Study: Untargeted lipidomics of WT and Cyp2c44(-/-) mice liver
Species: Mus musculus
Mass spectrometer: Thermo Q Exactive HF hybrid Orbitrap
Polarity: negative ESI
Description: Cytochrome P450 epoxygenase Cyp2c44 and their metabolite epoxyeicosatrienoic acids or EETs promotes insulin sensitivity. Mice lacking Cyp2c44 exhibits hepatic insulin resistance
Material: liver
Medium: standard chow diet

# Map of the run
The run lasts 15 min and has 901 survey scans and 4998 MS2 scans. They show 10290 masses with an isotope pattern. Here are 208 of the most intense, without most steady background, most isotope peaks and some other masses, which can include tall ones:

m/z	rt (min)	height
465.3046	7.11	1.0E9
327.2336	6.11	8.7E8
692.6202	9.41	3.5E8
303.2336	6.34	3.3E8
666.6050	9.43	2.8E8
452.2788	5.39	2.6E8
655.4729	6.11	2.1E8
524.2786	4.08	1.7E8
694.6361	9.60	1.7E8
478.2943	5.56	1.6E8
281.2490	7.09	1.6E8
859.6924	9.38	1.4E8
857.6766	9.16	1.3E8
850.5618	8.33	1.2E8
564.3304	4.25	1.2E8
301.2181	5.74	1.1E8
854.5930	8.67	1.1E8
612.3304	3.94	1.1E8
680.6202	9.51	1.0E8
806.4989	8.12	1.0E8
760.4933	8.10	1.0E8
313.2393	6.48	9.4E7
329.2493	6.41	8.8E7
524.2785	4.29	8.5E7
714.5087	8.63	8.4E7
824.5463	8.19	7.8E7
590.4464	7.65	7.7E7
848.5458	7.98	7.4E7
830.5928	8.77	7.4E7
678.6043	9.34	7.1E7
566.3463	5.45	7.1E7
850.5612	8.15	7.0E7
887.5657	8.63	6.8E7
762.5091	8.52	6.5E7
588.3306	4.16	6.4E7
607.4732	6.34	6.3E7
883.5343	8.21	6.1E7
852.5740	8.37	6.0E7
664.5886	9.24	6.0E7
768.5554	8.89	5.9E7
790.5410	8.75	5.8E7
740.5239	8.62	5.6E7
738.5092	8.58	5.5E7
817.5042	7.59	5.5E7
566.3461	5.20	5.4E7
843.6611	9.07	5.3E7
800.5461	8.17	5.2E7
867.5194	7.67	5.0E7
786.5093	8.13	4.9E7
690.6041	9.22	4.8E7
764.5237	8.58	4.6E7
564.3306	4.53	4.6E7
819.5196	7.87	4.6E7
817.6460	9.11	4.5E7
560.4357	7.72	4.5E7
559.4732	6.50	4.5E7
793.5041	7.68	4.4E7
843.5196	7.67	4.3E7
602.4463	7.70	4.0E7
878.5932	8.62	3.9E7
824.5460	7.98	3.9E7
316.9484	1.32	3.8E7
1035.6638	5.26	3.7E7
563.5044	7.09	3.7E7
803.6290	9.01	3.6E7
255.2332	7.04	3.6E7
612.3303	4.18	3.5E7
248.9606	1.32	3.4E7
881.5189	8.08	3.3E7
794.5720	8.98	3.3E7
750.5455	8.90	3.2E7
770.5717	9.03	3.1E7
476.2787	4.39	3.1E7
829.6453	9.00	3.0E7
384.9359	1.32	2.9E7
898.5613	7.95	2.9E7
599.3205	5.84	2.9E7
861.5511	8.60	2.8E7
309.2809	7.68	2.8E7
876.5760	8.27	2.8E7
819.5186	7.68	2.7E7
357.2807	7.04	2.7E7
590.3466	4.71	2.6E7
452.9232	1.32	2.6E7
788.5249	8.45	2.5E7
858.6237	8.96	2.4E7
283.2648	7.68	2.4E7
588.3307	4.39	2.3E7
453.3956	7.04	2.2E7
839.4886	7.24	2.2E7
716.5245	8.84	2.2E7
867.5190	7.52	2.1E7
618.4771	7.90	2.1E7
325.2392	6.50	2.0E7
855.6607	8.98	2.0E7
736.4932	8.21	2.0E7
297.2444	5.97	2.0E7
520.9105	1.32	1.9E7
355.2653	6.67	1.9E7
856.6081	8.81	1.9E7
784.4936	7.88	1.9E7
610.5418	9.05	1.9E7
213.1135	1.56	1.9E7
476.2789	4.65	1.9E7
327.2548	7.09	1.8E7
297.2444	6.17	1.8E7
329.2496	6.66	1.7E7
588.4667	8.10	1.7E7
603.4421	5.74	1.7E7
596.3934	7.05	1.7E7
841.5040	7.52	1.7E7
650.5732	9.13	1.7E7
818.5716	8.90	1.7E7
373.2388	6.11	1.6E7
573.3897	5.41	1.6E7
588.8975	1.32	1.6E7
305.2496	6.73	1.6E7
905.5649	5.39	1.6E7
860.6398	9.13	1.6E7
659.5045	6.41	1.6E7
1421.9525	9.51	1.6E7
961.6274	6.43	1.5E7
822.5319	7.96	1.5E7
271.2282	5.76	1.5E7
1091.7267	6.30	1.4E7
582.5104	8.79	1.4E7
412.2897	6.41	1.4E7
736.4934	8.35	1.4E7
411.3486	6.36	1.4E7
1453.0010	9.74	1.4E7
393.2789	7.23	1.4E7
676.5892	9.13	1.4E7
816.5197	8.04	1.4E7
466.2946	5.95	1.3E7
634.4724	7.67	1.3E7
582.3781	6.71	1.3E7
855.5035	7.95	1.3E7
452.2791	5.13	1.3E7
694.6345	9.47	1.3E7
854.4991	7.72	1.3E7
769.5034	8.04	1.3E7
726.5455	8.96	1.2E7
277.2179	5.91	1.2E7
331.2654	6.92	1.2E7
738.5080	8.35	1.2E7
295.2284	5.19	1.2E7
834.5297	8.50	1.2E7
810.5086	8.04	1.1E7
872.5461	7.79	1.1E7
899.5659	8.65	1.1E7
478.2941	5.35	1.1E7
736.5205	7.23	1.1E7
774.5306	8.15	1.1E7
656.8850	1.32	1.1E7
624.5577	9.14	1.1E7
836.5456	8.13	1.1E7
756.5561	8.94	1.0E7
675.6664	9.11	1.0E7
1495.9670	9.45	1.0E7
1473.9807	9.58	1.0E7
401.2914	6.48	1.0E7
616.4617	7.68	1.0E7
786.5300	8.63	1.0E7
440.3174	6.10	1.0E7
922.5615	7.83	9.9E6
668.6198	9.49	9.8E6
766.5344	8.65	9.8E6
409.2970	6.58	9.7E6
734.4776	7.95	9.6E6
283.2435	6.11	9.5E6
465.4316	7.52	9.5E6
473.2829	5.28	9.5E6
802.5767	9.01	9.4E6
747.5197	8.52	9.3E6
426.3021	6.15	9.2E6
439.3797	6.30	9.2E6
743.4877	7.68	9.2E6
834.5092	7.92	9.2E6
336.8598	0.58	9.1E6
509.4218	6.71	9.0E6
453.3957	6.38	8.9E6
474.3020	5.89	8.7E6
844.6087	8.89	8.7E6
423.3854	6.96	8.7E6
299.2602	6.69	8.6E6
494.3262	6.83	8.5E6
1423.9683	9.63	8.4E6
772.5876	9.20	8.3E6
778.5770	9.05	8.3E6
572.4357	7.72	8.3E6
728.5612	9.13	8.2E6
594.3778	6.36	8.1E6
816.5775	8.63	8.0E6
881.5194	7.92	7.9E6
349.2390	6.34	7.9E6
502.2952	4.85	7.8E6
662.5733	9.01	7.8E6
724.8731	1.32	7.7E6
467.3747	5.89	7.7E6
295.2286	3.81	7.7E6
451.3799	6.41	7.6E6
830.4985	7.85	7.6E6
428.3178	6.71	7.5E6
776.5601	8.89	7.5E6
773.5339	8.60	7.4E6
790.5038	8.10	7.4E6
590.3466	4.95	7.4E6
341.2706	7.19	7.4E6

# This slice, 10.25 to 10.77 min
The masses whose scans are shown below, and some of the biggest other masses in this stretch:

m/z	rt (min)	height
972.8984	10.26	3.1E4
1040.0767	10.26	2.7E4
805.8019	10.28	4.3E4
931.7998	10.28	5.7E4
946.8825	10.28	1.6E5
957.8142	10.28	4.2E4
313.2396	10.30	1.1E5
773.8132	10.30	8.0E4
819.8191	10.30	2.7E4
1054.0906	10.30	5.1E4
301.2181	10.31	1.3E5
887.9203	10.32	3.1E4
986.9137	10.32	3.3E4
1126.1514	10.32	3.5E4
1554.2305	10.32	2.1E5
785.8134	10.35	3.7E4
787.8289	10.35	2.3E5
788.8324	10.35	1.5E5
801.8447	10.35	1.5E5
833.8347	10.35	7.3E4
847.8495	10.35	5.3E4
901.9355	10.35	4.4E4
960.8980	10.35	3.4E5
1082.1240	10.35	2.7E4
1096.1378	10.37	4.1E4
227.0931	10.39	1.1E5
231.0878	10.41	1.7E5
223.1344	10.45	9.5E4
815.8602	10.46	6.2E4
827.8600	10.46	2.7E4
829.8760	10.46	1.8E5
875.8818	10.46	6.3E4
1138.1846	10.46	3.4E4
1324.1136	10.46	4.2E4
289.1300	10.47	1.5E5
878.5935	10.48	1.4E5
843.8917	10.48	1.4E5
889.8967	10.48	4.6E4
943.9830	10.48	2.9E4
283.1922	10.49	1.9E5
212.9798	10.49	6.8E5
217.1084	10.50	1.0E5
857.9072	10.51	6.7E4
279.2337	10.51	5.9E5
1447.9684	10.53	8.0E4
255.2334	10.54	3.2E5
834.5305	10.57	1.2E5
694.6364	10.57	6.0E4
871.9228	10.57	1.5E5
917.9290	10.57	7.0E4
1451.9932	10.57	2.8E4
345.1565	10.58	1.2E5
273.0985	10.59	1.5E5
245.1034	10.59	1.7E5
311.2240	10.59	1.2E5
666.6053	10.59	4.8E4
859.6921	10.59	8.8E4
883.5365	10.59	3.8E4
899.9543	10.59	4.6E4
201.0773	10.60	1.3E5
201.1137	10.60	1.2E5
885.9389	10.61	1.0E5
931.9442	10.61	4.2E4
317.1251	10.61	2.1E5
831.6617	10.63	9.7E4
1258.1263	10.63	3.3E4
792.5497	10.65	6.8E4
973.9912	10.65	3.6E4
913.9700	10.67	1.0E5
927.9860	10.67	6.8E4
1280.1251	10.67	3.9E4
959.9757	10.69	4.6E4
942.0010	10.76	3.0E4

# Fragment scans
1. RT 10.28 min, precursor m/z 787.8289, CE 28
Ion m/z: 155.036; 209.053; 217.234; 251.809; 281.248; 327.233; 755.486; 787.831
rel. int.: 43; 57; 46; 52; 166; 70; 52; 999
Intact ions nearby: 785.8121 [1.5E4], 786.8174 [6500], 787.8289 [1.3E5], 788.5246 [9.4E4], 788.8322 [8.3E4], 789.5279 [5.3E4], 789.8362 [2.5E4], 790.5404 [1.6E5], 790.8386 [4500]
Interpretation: Tentative composition C54H107O2-.

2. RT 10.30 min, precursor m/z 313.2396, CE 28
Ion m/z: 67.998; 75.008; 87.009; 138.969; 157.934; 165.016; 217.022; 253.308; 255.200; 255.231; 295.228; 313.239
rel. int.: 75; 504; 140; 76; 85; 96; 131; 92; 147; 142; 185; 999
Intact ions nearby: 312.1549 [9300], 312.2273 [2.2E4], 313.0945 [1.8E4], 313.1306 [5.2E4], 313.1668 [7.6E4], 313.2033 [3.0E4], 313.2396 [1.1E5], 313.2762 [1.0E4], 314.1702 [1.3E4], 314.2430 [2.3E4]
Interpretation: Composition C18H33O4-; not identified further. This scan alone may not settle the call. The spectrum may be mixed.

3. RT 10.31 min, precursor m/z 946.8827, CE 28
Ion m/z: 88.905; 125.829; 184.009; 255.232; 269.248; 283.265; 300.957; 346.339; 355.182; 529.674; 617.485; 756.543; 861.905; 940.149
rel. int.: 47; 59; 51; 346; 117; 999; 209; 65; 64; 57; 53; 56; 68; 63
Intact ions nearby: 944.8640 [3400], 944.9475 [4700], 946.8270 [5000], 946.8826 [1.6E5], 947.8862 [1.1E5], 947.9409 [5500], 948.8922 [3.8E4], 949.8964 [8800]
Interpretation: Tentative composition C60H116NO6-. This scan alone may not settle the call.
Candidates for C60H117NO6 [M-H]-, with the chance of each: 2-[bis(2-octadecanoyloxyethyl)amino]ethyl octadecanoate, CCCCCCCCCCCCCCCCCC(=O)OCCN(CCOC(=O)CCCCCCCCCCCCCCCCC)CCOC(=O)CCCCCCCCCCCCCCCCC (0.17) | something else (0.83)
Peaks: 255.232 C16H31O2- | 283.265 C18H35O2-

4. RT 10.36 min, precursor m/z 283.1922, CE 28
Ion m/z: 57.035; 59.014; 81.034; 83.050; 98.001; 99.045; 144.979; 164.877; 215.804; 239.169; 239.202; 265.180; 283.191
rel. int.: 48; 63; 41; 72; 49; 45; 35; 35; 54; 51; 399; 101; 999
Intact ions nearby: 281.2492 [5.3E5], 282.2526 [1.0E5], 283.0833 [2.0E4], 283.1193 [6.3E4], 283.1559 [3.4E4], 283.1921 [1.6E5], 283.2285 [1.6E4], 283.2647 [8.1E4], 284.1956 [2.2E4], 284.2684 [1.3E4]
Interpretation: Ion C16H27O4-, likely [M-H]- of C16H28O4; structure open. The spectrum may be mixed.
Peaks: 57.035 C3H5O- | 59.014 C2H3O2- | 81.034 C5H5O- | 83.050 C5H7O- | 98.001 C4H2O3-• | 99.045 C5H7O2- loss of C11H20O2 | 239.202 C15H27O2- loss of CO2 | 283.191 C16H27O4- precursor

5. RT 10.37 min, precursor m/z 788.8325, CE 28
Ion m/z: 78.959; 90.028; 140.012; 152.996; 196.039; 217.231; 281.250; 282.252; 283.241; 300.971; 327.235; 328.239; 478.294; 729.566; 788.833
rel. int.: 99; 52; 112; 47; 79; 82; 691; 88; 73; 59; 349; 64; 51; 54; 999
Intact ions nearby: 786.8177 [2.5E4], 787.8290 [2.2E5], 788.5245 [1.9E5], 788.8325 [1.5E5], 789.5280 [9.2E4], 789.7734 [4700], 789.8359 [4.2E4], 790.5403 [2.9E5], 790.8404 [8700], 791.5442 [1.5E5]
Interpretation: Tentative composition C54H107O2-. The selected precursor is its M+1 isotope peak. The spectrum may be mixed.

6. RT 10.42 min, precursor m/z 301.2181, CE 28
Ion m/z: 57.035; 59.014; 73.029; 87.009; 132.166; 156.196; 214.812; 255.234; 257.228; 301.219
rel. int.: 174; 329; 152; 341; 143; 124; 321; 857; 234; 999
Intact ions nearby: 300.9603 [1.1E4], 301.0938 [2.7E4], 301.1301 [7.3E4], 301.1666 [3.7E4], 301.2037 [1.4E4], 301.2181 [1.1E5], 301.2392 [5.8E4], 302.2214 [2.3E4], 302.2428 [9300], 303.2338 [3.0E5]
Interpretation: Composition C20H29O2-; not identified further. The spectrum may be mixed.

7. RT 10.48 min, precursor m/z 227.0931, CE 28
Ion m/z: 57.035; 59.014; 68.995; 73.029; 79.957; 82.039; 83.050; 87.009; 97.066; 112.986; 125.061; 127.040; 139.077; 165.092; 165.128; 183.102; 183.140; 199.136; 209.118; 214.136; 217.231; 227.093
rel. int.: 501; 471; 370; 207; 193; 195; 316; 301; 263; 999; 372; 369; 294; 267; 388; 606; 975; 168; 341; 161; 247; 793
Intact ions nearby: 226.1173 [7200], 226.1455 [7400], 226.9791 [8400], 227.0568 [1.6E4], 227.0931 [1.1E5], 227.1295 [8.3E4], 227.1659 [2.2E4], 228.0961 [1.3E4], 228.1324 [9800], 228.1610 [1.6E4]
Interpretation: Tentative composition C11H15O5-. The spectrum may be mixed.

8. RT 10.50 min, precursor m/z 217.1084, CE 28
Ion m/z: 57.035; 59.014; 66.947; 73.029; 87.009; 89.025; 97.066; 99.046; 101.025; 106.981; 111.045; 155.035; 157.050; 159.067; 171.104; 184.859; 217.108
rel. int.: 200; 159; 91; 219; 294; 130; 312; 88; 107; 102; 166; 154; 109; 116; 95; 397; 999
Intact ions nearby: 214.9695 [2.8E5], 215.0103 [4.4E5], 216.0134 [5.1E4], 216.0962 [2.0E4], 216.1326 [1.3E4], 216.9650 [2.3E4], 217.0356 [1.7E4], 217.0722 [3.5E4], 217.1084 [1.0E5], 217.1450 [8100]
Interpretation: Composition C10H17O5-; not identified further.
Peaks: 57.035 C3H5O- loss of C7H12O4 | 59.014 C2H3O2- loss of C8H14O3 | 73.029 C3H5O2- loss of C7H12O3 | 87.009 C3H3O3- loss of C7H14O2 | 89.025 C3H5O3- loss of C7H12O2 | 97.066 C6H9O- loss of C4H8O4 | 99.046 C5H7O2- loss of C5H10O3 | 101.025 C4H5O3- loss of C6H12O2 | 111.045 C6H7O2- loss of C4H10O3 | 155.035 C7H7O4- | 157.050 C7H9O4- loss of C3H8O | 159.067 C7H11O4- loss of C3H6O | 171.104 C9H15O3- loss of CH2O2 | 217.108 C10H17O5- precursor

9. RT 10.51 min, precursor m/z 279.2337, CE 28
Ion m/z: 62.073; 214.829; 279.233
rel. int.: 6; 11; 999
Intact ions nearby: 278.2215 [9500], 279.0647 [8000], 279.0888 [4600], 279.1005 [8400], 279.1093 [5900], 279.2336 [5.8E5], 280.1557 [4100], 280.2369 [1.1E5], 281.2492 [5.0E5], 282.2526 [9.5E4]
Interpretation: Composition C18H31O2-; not identified further. This scan alone may not settle the call.

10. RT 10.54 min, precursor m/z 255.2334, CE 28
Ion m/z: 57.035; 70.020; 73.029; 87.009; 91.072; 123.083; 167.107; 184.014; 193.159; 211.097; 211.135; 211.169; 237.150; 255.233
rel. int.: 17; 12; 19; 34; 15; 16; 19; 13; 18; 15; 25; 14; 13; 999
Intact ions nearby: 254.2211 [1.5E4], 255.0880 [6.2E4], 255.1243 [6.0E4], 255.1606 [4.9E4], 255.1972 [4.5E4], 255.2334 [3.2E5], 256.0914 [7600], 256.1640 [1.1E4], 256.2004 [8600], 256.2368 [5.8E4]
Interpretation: Tentative composition C16H31O2-.

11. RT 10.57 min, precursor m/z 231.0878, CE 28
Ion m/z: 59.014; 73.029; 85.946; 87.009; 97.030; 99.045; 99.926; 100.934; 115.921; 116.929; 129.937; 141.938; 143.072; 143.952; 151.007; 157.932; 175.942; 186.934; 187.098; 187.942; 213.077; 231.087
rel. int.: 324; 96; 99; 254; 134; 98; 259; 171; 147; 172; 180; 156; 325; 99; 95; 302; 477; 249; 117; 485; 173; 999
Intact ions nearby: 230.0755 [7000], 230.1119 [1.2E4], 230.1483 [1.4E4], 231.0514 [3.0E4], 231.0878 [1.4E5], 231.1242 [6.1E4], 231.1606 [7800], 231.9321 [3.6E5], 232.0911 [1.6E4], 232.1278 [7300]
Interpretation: Tentative composition C10H15O6-. The call may need more than this one scan.

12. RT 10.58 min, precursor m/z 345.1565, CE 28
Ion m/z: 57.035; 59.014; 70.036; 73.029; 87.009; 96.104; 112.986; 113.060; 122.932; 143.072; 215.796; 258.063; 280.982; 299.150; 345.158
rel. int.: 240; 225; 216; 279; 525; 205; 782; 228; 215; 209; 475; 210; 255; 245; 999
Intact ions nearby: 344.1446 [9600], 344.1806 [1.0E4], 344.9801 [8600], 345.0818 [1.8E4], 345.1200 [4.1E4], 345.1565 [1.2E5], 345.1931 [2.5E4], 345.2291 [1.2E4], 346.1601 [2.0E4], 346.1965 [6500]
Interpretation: Tentative composition C16H25O8-.

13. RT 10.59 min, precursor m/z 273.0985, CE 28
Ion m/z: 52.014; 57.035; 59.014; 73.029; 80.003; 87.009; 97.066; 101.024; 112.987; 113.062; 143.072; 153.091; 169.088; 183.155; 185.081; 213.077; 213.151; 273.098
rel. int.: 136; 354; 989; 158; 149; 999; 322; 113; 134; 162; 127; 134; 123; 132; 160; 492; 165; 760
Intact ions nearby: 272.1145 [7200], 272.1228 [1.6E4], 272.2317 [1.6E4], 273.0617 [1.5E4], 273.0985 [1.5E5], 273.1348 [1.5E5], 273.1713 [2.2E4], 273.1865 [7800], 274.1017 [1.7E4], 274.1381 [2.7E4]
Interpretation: Composition C12H17O7-; not identified further.
Peaks: 57.035 C3H5O- | 59.014 C2H3O2- | 73.029 C3H5O2- | 87.009 C3H3O3- loss of C9H14O4 | 97.066 C6H9O- loss of C6H8O6 | 101.024 C4H5O3- loss of C8H12O4 | 113.062 C6H9O2- loss of C6H8O5 | 143.072 C7H11O3- loss of C5H6O4 | 153.091 C9H13O2- loss of C3H4O5 | 169.088 C9H13O3- loss of C3H4O4 | 213.077 C10H13O5- loss of C2H4O2 | 273.098 C12H17O7- precursor

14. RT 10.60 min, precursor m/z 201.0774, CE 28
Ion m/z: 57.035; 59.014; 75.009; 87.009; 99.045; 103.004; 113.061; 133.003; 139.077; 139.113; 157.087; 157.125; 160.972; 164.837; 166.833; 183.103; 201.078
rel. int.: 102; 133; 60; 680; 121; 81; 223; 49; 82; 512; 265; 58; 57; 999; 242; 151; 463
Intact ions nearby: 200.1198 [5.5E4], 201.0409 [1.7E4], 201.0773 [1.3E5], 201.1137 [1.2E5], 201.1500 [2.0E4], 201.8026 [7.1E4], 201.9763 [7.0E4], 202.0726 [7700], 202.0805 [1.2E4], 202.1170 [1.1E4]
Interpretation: Tentative composition C9H13O5-. The call may need more than this one scan. The spectrum may be mixed.

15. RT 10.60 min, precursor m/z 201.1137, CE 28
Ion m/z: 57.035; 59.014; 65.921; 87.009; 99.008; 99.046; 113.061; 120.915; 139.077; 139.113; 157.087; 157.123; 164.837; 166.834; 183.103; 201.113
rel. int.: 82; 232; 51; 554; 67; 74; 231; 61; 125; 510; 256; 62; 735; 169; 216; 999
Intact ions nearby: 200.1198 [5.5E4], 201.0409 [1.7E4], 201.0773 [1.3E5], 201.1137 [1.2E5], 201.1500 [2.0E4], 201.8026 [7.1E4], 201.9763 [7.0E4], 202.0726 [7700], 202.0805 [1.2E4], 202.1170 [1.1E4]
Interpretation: Composition C10H17O4-; not identified further. The spectrum may be mixed.
Peaks: 57.035 C3H5O- loss of C7H12O3 | 59.014 C2H3O2- loss of C8H14O2 | 87.009 C3H3O3- loss of C7H14O | 99.008 C4H3O3- loss of C6H14O | 99.046 C5H7O2- loss of C5H10O2 | 113.061 C6H9O2- loss of C4H8O2 | 139.077 C8H11O2- loss of C2H6O2 | 139.113 C9H15O- loss of CH2O3 | 157.087 C8H13O3- loss of C2H4O | 157.123 C9H17O2- loss of CO2 | 183.103 C10H15O3- loss of H2O | 201.113 C10H17O4- precursor

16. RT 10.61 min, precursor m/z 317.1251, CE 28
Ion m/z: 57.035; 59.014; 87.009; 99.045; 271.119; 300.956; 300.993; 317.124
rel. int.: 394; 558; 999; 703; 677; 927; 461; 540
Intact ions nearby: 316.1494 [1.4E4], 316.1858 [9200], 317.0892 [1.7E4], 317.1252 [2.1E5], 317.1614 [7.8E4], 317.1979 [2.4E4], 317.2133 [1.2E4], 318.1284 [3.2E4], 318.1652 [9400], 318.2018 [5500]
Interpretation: Composition C14H21O8-; not identified further.
Peaks: 57.035 C3H5O- | 59.014 C2H3O2- | 87.009 C3H3O3- | 99.045 C5H7O2- | 271.119 C13H19O6- loss of CH2O2 | 317.124 C14H21O8- precursor

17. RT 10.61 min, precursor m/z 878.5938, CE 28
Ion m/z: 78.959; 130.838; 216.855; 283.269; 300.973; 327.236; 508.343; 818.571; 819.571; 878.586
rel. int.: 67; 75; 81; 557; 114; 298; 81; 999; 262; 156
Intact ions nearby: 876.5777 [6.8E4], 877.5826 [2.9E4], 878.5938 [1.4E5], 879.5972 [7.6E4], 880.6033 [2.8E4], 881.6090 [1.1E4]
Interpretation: Ion C49H85NO10P-, likely [M+HCOO]- of C48H84NO8P; structure open.

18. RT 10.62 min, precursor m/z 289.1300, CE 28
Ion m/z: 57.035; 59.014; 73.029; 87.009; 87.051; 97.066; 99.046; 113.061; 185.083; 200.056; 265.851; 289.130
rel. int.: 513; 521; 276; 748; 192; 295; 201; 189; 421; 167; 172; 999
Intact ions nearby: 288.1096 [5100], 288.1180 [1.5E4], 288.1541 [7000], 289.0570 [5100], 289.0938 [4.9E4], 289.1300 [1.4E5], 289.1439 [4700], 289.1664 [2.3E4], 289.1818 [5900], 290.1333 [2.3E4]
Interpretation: Tentative composition C13H21O7-.
Peaks: 57.035 C3H5O- | 59.014 C2H3O2- | 73.029 C3H5O2- | 87.009 C3H3O3- | 97.066 C6H9O- loss of C7H12O6 | 99.046 C5H7O2- loss of C8H14O5 | 113.061 C6H9O2- loss of C7H12O5 | 185.083 C9H13O4- loss of C4H8O3 | 289.130 C13H21O7- precursor

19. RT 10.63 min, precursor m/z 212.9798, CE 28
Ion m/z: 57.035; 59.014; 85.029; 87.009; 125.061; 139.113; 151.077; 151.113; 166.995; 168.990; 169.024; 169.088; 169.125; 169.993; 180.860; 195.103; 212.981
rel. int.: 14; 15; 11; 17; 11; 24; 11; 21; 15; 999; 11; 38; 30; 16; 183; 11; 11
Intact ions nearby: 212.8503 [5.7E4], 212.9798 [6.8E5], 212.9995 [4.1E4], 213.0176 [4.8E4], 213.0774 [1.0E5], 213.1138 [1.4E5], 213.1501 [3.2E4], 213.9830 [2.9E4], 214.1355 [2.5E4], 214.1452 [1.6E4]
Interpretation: Tentatively PFBA, O=C(O)C(F)(F)C(F)(F)C(F)(F)F (C4HF7O2, [M-H]-).
Candidates for C4HF7O2 [M-H]-, with the chance of each: PFBA, O=C(O)C(F)(F)C(F)(F)C(F)(F)F (0.58) | something else (0.42)
Peaks: 168.990 C3F7- loss of CO2 | 212.981 C4F7O2- precursor

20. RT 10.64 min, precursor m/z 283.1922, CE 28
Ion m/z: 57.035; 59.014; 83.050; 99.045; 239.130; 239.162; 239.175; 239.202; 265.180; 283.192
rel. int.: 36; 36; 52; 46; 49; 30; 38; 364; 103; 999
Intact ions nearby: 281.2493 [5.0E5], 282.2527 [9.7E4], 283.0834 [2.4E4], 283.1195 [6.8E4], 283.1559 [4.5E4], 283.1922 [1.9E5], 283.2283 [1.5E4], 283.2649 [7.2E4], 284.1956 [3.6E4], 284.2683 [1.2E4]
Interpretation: Ion C16H27O4-, likely [M-H]- of C16H28O4; structure open. The spectrum may be mixed.
Peaks: 57.035 C3H5O- | 59.014 C2H3O2- | 83.050 C5H7O- | 99.045 C5H7O2- loss of C11H20O2 | 239.130 C13H19O4- loss of C3H8 | 239.202 C15H27O2- loss of CO2 | 265.180 C16H25O3- loss of H2O | 283.192 C16H27O4- precursor

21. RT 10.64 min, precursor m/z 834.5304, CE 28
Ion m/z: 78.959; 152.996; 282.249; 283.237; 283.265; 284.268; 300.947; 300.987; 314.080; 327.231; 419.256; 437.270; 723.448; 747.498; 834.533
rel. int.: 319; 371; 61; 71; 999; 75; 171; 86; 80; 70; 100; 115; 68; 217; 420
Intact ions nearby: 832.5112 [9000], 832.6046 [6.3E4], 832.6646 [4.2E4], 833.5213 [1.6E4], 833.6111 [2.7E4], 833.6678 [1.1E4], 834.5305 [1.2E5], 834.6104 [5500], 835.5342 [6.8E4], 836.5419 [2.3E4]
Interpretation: Composition C46H77NO10P-; not identified further. Class: Glycerophospholipids.
Peaks: 78.959 O3P- | 152.996 C3H6O5P- | 283.265 C18H35O2- | 314.080 C13H17NO6P- | 327.231 C15H36O5P- | 747.498 C43H72O8P- loss of C3H5NO2 | 834.533 C46H77NO10P- precursor

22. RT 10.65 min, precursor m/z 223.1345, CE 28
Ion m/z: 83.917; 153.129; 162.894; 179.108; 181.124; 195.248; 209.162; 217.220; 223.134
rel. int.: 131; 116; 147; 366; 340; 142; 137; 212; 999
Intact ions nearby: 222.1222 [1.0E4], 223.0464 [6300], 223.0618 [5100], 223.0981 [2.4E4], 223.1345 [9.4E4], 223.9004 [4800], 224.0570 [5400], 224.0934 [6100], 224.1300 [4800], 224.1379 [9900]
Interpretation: Tentative composition C13H19O3-.
Peaks: 153.129 C10H17O- loss of C3H2O2 | 179.108 C11H15O2- loss of C2H4O | 181.124 C11H17O2- loss of C2H2O | 223.134 C13H19O3- precursor

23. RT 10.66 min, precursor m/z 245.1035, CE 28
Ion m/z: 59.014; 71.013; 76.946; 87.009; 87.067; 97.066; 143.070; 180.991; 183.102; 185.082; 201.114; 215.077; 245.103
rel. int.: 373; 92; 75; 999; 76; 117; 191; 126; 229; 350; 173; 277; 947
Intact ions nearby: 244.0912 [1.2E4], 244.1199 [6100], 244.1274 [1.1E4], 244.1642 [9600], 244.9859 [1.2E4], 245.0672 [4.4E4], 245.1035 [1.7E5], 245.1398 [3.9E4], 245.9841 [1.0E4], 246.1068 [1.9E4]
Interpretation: Composition C11H17O6-; not identified further.
Peaks: 59.014 C2H3O2- loss of C9H14O4 | 71.013 C3H3O2- loss of C8H14O4 | 87.009 C3H3O3- loss of C8H14O3 | 97.066 C6H9O- loss of C5H8O5 | 185.082 C9H13O4- loss of C2H4O2 | 201.114 C10H17O4- loss of CO2 | 245.103 C11H17O6- precursor

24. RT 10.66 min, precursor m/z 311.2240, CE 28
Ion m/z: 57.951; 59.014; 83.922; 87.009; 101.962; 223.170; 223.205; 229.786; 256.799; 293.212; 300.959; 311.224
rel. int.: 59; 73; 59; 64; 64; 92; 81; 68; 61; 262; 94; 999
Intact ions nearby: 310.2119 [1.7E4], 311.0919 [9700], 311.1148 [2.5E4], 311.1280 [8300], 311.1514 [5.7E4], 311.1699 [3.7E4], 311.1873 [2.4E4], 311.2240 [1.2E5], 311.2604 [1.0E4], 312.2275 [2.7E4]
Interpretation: Ion C18H31O4-, likely [M-H]- of C18H32O4; structure open. This scan alone may not settle the call. The spectrum may be mixed.
Peaks: 59.014 C2H3O2- | 87.009 C3H3O3- | 223.170 C14H23O2- loss of C4H8O2 | 293.212 C18H29O3- loss of H2O | 311.224 C18H31O4- precursor

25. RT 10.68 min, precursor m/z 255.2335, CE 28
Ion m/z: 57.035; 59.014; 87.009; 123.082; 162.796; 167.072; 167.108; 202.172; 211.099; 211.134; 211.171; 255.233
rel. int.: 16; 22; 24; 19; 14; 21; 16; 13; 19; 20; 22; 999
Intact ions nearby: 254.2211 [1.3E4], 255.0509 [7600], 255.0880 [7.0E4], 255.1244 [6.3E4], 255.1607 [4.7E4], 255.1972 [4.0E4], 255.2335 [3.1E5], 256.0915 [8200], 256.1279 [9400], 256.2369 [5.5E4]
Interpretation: Ion C16H31O2-, likely [M-H]- of C16H32O2; structure open.

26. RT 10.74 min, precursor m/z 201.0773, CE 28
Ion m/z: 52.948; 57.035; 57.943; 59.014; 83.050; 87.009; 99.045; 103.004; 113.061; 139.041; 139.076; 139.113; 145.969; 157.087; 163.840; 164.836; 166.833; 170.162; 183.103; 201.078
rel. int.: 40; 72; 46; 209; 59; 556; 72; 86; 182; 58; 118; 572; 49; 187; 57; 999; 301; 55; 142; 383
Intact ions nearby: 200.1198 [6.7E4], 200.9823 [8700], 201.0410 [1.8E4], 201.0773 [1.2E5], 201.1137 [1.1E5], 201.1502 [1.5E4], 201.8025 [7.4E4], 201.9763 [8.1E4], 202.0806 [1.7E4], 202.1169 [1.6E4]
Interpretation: Tentative composition C9H13O5-. The call may need more than this one scan. The spectrum may be mixed.

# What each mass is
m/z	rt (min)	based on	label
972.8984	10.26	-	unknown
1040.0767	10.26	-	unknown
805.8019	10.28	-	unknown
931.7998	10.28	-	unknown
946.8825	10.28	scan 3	tentatively C60H116NO6-
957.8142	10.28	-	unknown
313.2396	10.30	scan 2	probably C18H33O4- (the spectrum may be mixed)
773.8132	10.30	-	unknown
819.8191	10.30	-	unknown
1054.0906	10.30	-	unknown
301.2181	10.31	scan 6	probably C20H29O2- (the spectrum may be mixed)
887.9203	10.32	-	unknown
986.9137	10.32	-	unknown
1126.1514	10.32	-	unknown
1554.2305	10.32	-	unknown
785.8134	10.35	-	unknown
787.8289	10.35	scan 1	tentatively C54H107O2-
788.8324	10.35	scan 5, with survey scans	probably an isotope peak of 787.8289
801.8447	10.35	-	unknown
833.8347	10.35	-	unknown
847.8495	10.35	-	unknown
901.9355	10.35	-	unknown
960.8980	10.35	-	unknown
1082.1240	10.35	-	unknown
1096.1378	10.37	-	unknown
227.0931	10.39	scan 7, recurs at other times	tentatively C11H15O5- (the spectrum may be mixed) (perhaps background, or a peak's tail)
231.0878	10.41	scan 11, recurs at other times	tentatively C10H15O6- (perhaps background, or a peak's tail)
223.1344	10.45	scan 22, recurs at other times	tentatively C13H19O3- (perhaps background, or a peak's tail)
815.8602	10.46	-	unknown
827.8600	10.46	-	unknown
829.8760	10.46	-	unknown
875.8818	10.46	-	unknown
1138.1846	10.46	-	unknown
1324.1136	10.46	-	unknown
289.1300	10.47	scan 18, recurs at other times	tentatively C13H21O7- (perhaps background, or a peak's tail)
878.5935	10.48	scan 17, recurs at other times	probably C48H84NO8P [M+HCOO]- (perhaps background, or a peak's tail)
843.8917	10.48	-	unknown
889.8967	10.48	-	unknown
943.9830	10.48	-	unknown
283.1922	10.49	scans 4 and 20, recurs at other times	probably C16H28O4 [M-H]- (the spectrum may be mixed) (perhaps background, or a peak's tail)
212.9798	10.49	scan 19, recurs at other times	tentatively PFBA, C4HF7O2 [M-H]-, usually a lab contaminant (perhaps background, or a peak's tail)
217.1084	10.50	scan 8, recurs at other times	C10H17O5- (perhaps background, or a peak's tail)
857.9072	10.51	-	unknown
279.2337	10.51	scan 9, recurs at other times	probably C18H31O2- (perhaps background, or a peak's tail)
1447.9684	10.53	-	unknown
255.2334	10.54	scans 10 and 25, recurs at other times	probably C16H32O2 [M-H]- (perhaps background, or a peak's tail)
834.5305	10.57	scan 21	C46H77NO10P-
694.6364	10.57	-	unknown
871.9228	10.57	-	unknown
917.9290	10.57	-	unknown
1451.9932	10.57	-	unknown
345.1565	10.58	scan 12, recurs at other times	tentatively C16H25O8- (perhaps background, or a peak's tail)
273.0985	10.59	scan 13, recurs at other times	C12H17O7- (perhaps background, or a peak's tail)
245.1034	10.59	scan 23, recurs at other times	C11H17O6- (perhaps background, or a peak's tail)
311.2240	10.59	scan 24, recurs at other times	probably C18H32O4 [M-H]- (the spectrum may be mixed) (perhaps background, or a peak's tail)
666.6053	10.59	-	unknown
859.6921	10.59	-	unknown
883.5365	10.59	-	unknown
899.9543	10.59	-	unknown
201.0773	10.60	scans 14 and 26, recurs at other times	tentatively C9H13O5- (the spectrum may be mixed) (perhaps background, or a peak's tail)
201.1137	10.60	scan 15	C10H17O4- (the spectrum may be mixed)
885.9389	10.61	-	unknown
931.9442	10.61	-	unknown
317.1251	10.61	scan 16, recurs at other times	C14H21O8- (perhaps background, or a peak's tail)
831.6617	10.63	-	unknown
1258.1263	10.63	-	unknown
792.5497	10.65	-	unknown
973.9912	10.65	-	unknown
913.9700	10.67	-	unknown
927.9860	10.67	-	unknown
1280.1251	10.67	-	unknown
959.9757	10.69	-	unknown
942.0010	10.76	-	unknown